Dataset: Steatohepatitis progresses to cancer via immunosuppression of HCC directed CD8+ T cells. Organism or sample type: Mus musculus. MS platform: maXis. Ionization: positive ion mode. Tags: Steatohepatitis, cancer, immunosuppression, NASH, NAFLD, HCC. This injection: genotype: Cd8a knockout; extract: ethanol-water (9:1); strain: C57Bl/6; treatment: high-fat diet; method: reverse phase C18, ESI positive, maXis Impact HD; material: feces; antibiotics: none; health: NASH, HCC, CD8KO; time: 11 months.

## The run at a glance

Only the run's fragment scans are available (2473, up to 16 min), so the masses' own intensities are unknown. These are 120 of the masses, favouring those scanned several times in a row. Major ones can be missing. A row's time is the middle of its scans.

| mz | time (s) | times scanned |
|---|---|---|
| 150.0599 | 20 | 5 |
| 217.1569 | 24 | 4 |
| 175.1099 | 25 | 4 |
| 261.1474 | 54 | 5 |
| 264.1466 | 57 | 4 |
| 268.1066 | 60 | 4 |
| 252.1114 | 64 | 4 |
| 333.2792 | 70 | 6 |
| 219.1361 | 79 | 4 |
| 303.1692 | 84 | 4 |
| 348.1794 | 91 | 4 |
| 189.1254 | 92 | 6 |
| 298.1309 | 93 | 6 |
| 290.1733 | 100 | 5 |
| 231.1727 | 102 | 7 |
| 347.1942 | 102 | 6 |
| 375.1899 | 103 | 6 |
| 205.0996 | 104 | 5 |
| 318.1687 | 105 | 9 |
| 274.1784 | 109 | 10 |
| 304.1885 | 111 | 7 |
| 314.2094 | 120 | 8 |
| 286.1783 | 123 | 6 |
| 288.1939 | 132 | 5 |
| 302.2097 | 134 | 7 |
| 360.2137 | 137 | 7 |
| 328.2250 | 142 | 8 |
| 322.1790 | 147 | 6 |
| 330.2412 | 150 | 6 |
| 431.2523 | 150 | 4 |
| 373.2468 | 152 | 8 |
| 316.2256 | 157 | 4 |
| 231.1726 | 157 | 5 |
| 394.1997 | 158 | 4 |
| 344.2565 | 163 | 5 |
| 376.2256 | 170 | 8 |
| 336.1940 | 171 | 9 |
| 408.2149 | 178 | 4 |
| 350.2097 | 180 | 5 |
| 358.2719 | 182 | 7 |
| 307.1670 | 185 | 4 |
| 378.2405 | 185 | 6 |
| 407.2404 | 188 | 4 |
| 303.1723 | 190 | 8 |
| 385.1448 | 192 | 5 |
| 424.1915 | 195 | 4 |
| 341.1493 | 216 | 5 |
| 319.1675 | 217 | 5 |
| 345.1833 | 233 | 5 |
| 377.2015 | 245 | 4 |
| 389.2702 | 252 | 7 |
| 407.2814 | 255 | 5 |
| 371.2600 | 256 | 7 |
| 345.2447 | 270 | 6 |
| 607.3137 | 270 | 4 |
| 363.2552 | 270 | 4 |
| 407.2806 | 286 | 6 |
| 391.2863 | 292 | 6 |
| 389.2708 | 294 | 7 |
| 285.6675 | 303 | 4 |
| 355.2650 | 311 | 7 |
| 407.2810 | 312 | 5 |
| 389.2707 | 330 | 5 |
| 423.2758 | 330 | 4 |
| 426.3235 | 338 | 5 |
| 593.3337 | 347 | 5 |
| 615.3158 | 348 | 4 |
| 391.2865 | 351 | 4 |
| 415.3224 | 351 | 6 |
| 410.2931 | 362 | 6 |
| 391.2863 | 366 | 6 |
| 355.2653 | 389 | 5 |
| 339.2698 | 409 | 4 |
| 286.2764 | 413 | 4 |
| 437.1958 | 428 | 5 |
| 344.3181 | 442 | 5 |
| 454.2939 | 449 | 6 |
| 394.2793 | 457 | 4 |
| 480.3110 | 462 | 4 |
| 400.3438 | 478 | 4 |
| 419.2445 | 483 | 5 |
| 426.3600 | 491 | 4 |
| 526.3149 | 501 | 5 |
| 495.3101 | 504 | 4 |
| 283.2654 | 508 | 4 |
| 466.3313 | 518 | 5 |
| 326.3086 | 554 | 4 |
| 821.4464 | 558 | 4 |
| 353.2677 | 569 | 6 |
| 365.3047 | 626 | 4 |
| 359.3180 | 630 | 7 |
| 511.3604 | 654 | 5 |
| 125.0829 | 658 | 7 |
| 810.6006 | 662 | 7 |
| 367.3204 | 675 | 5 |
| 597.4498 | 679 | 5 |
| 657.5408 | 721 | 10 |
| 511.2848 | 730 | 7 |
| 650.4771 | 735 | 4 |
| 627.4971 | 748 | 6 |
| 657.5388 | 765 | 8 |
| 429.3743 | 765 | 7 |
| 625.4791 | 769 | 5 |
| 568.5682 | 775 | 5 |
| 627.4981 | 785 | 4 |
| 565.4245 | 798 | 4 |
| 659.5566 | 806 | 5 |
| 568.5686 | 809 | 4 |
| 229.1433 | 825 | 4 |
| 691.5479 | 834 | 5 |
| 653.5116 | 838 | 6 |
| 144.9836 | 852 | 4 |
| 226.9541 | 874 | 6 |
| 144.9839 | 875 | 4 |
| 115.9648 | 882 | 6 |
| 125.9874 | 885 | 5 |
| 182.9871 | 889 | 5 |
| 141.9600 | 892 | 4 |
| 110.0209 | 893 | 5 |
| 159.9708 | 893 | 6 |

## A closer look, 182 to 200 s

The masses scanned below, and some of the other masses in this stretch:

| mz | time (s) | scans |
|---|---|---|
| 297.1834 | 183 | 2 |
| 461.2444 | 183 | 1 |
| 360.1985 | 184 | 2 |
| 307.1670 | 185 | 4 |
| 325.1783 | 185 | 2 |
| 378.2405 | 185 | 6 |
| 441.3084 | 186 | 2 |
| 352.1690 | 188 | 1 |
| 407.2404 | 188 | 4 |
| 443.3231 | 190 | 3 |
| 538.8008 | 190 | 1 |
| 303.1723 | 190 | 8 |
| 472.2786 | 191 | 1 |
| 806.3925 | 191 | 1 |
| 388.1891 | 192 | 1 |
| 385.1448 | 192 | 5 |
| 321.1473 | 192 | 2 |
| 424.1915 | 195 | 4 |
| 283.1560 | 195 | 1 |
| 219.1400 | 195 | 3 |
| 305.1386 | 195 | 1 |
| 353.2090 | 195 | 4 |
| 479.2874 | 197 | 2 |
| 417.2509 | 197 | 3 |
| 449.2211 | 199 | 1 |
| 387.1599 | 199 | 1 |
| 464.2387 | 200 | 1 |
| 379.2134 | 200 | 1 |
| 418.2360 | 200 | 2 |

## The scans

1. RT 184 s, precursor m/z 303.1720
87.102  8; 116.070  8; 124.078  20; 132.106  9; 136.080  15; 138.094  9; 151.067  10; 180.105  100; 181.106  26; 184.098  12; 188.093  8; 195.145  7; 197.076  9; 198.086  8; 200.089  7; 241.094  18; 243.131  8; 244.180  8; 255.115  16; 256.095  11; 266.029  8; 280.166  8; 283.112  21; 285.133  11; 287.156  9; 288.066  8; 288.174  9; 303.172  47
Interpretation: Best ion formula, uncertain: C17H23N2O3+. This scan alone may not settle the call. Some main peaks are unassigned, so the spectrum may be mixed.

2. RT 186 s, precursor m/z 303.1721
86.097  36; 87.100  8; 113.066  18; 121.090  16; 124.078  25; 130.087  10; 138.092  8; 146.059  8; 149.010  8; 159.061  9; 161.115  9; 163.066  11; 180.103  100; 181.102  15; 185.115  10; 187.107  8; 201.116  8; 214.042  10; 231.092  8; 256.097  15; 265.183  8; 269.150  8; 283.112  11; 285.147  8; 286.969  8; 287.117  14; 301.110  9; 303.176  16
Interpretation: C17H23N2O3+; most likely C17H22N2O3 as [M+H]+. No structure assigned. This scan alone may not settle the call. Estimated probability 0.77.
Peaks:
  86.097 C5H12N+
  130.087 C6H12NO2+
  138.092 C8H12NO+
  146.059 C9H8NO+
  180.103 C10H14NO2+
  181.102 C14H13+
  187.107 C8H15N2O3+

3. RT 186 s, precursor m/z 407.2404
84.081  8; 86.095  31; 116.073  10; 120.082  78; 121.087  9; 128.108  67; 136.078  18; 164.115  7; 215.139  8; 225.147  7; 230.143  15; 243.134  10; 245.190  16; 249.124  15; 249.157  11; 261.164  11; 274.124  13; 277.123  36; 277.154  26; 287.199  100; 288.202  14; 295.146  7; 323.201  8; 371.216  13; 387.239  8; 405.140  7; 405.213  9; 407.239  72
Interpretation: Mass differences fit 2 H2O to 371.216, C6H10O5 to 245.190. Fragments with one fitting formula: 128.108 C7H14NO+, 86.095 C5H12N+, 84.081 C5H10N+. Possible markers: 86.095 (leucine or isoleucine immonium). Formula: undetermined. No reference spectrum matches.

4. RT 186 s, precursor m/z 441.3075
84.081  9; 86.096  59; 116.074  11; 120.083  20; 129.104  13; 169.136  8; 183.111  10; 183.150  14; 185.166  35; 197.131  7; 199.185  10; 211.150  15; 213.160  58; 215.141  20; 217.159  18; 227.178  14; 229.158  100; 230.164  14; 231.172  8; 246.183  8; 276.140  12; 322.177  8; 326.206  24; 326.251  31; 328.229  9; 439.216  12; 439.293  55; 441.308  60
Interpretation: C22H41N4O5+; most likely C22H40N4O5 as [M+H]+. No structure assigned. Estimated probability 0.96.
Peaks:
  84.081 C5H10N+
  86.096 C5H12N+
  129.104 C6H13N2O+
  183.111 C9H15N2O2+
  183.150 C10H19N2O+
  185.166 C10H21N2O+
  197.131 C15H17+
  213.160 C11H21N2O2+
  217.159 C15H21O+
  227.178 C17H23+
  229.158 C16H21O+
  231.172 C11H23N2O3+
  326.206 C16H28N3O4+
  328.229 C21H30NO2+
  441.308 precursor

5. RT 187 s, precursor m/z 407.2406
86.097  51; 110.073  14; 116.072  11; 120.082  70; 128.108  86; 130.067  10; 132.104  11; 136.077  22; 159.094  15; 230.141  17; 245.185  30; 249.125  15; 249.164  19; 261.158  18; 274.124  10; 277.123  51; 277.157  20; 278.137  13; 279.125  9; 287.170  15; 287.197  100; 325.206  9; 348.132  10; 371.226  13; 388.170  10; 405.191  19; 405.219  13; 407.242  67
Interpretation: Mass differences fit C6H10O5 to 245.185. Fragments with one fitting formula: 116.072 C5H10NO2+, 86.097 C5H12N+. Possible markers: 86.097 (leucine or isoleucine immonium). Formula: undetermined. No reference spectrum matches.

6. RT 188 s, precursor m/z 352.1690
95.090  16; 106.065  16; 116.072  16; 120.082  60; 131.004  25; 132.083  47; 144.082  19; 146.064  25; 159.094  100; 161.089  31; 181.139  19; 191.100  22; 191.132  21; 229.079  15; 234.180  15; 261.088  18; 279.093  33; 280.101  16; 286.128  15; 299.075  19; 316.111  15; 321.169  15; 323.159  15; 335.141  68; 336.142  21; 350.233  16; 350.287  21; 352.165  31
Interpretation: The ion is C20H22N3O3+. This scan alone may not settle the call. Some main peaks are unassigned, so the spectrum may be mixed.

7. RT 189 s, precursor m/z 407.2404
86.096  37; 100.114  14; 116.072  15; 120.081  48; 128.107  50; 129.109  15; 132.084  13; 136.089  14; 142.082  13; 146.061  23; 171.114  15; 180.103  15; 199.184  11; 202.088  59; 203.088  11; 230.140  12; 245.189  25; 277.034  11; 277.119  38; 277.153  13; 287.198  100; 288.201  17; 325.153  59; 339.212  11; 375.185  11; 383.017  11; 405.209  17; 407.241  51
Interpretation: Mass differences fit C6H10O5 to 245.189. Fragments with one fitting formula: 120.081 C8H10N+, 116.072 C5H10NO2+, 86.096 C5H12N+. Possible markers: 120.081 (phenylalanine immonium), 86.096 (leucine or isoleucine immonium). Formula: undetermined. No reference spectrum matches.

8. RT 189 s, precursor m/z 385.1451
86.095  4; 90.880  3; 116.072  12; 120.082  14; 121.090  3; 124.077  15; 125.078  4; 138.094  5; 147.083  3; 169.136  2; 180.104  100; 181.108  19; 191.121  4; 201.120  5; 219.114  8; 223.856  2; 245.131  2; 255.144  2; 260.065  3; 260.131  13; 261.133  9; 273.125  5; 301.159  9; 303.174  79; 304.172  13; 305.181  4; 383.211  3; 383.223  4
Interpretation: Fragments with one fitting formula: 124.077 C7H10NO+, 116.072 C5H10NO2+. Formula: undetermined. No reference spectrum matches.

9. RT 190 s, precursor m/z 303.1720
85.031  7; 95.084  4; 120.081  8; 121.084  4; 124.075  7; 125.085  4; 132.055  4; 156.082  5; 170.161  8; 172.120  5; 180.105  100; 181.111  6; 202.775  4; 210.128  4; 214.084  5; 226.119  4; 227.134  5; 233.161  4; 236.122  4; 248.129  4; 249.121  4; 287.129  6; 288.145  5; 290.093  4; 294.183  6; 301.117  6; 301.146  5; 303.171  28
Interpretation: Best ion formula, uncertain: C17H23N2O3+. This scan alone may not settle the call. Some main peaks are unassigned, so the spectrum may be mixed.

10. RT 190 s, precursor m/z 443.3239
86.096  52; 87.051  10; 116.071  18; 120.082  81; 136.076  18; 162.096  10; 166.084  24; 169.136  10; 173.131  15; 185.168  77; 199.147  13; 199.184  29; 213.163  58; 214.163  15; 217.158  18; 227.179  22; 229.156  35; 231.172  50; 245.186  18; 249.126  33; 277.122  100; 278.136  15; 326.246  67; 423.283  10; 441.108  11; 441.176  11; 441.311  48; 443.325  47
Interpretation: C22H43N4O5+; most likely C22H42N4O5 as [M+H]+. No structure assigned. Estimated probability 0.94.
Peaks:
  86.096 C5H12N+
  116.071 C5H10NO2+
  120.082 C8H10N+
  136.076 C8H10NO+
  173.131 C13H17+
  199.147 C15H19+
  213.163 C16H21+
  217.158 C15H21O+
  227.179 C17H23+
  229.156 C11H21N2O3+
  245.186 C12H25N2O3+
  443.325 precursor

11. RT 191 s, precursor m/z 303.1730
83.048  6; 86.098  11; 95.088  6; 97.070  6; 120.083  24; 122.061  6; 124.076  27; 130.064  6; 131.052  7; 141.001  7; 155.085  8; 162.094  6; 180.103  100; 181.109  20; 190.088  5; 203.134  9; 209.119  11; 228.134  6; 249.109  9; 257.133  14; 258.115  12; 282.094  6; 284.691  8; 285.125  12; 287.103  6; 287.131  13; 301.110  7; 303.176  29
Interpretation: C17H23N2O3+; most likely C17H22N2O3 as [M+H]+. No structure assigned. This scan alone may not settle the call. Estimated probability 0.76.
Peaks:
  83.048 C5H7O+
  122.061 C7H8NO+
  124.076 C7H10NO+
  130.064 C9H8N+
  155.085 C12H11+
  180.103 C10H14NO2+
  190.088 C11H12NO2+
  258.115 C15H16NO3+ loss of C2H7N

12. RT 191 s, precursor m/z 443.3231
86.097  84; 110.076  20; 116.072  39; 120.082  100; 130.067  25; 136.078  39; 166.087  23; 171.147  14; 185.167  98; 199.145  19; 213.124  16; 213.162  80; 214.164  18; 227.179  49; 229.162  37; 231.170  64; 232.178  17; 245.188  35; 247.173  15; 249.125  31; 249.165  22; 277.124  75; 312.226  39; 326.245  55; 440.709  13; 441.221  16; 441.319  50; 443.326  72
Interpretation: C22H43N4O5+; most likely C22H42N4O5 as [M+H]+. No structure assigned. This scan alone may not settle the call. Estimated probability 0.80.
Peaks:
  86.097 C5H12N+
  116.072 C5H10NO2+
  120.082 C8H10N+
  130.067 C9H8N+
  166.087 C9H12NO2+
  185.167 C10H21N2O+
  199.145 C10H19N2O2+
  213.124 C10H17N2O3+
  213.162 C16H21+
  227.179 C17H23+
  231.170 C11H23N2O3+
  245.188 C12H25N2O3+
  312.226 C16H30N3O3+
  326.245 C17H32N3O3+
  443.326 precursor

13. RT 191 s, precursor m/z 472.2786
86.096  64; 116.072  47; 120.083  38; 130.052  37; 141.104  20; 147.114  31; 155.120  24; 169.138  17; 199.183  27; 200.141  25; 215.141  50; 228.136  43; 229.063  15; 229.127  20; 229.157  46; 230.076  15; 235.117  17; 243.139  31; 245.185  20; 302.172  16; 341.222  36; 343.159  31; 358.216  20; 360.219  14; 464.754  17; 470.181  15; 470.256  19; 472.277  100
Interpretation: Fragments with one fitting formula: 116.072 C5H10NO2+, 86.096 C5H12N+. Possible markers: 86.096 (leucine or isoleucine immonium). Formula: undetermined. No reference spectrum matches.

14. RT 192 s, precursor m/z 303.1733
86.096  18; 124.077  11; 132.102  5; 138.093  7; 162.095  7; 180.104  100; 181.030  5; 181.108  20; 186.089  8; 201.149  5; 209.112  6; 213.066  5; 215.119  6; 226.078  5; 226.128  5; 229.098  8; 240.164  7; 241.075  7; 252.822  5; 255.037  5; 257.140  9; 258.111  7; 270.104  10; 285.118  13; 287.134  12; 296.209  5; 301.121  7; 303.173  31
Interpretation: Best ion formula, uncertain: C17H23N2O3+. This scan alone may not settle the call. Some main peaks are unassigned, so the spectrum may be mixed.

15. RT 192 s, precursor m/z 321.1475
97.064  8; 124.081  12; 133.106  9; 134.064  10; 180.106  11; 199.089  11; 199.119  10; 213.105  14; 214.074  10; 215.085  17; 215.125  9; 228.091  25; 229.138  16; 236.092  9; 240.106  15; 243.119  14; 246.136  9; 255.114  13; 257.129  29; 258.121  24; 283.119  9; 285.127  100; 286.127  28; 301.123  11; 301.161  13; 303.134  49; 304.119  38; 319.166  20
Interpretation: Mass differences fit NH3 to 304.119, 2 H2O to 285.127, CH2O2 + H2O to 257.129. Formula: undetermined. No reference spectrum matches.

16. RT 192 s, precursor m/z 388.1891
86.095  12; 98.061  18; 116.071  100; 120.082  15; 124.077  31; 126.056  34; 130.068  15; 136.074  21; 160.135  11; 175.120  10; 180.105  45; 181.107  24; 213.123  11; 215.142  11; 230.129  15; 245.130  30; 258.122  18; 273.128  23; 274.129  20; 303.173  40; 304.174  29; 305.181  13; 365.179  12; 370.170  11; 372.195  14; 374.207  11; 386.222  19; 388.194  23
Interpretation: C20H26N3O5+; most likely C20H25N3O5 as [M+H]+. No structure assigned. Estimated probability 0.92. Likely class: Carboxylic acids and derivatives. This scan alone may not settle the call.
Peaks:
  86.095 C5H12N+
  98.061 C5H8NO+
  116.071 C5H10NO2+
  120.082 C8H10N+
  124.077 C7H10NO+
  126.056 C6H8NO2+
  181.107 C7H17O5+
  213.123 C10H17N2O3+
  215.142 C15H19O+
  230.129 C13H16N3O+
  258.122 C14H16N3O2+
Candidates for C20H25N3O5 [M+H]+, with the chance of each:
  O=CN1CCCC1C(=O)NC(Cc1ccccc1)C(=O)N1CCCC1C(=O)O (in silico): 18%
  something else: 82%

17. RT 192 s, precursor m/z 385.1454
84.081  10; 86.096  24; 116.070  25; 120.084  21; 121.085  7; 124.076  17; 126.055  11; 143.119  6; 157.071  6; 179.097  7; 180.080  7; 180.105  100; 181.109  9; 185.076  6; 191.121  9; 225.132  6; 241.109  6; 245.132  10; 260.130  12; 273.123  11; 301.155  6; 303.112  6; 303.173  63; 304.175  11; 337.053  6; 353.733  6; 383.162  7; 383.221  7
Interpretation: Fragments with one fitting formula: 143.119 C7H15N2O+, 116.070 C5H10NO2+, 86.096 C5H12N+, 84.081 C5H10N+. Possible markers: 86.096 (leucine or isoleucine immonium). Formula: undetermined. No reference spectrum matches.

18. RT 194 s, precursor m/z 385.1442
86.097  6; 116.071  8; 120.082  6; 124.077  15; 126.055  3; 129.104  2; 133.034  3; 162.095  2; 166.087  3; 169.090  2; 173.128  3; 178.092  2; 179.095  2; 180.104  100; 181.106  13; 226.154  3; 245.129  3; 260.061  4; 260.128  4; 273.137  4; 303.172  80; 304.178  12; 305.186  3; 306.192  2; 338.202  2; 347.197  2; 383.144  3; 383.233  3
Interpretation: Fragments with one fitting formula: 116.071 C5H10NO2+, 86.097 C5H12N+. Formula: undetermined. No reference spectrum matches.

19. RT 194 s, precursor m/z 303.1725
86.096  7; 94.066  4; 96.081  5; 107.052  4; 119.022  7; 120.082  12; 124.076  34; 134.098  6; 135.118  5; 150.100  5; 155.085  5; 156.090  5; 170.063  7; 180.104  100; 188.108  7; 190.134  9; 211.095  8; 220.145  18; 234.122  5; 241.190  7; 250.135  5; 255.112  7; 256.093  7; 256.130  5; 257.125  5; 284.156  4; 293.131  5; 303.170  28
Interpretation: Best ion formula, uncertain: C17H23N2O3+. This scan alone may not settle the call. Some main peaks are unassigned, so the spectrum may be mixed.

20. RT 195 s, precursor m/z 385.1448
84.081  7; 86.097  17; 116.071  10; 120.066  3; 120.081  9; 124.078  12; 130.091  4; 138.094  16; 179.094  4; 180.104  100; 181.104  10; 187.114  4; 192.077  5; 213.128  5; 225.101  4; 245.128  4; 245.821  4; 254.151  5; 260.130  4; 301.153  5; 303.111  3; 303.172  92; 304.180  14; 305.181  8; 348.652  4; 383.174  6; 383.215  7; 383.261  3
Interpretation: Fragments with one fitting formula: 116.071 C5H10NO2+, 86.097 C5H12N+, 84.081 C5H10N+. Possible markers: 86.097 (leucine or isoleucine immonium). Formula: undetermined. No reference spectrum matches.

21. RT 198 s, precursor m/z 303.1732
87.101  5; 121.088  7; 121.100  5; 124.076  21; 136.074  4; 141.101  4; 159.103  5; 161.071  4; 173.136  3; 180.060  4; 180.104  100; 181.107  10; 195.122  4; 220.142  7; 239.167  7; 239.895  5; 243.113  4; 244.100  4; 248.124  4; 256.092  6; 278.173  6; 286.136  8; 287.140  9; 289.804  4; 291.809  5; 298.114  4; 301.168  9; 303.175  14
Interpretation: Best ion formula, uncertain: C17H23N2O3+. This scan alone may not settle the call. Some main peaks are unassigned, so the spectrum may be mixed.

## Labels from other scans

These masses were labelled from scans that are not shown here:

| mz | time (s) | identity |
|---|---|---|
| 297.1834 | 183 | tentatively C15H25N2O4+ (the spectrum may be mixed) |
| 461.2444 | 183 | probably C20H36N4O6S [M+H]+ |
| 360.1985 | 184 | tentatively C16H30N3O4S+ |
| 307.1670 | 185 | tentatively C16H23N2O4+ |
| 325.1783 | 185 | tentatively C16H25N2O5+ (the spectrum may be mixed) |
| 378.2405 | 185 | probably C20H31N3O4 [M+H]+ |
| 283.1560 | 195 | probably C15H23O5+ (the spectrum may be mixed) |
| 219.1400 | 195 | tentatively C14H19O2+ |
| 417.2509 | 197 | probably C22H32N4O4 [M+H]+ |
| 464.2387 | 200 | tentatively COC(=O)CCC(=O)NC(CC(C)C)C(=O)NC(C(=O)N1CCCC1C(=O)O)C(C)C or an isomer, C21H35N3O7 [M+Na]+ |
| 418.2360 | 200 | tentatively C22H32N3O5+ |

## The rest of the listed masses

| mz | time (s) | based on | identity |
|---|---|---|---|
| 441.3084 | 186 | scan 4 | probably C22H40N4O5 [M+H]+ |
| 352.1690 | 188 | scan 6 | probably C20H22N3O3+ (the spectrum may be mixed) |
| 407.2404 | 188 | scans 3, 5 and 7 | unlabelled |
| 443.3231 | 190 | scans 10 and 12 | probably C22H42N4O5 [M+H]+ |
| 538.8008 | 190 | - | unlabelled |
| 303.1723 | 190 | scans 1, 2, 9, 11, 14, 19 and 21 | probably C17H22N2O3 [M+H]+ |
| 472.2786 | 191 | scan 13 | unlabelled |
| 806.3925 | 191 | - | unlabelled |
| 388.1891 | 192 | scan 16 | probably C20H25N3O5 [M+H]+ |
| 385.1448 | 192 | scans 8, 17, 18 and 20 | unlabelled |
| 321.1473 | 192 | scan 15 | unlabelled |
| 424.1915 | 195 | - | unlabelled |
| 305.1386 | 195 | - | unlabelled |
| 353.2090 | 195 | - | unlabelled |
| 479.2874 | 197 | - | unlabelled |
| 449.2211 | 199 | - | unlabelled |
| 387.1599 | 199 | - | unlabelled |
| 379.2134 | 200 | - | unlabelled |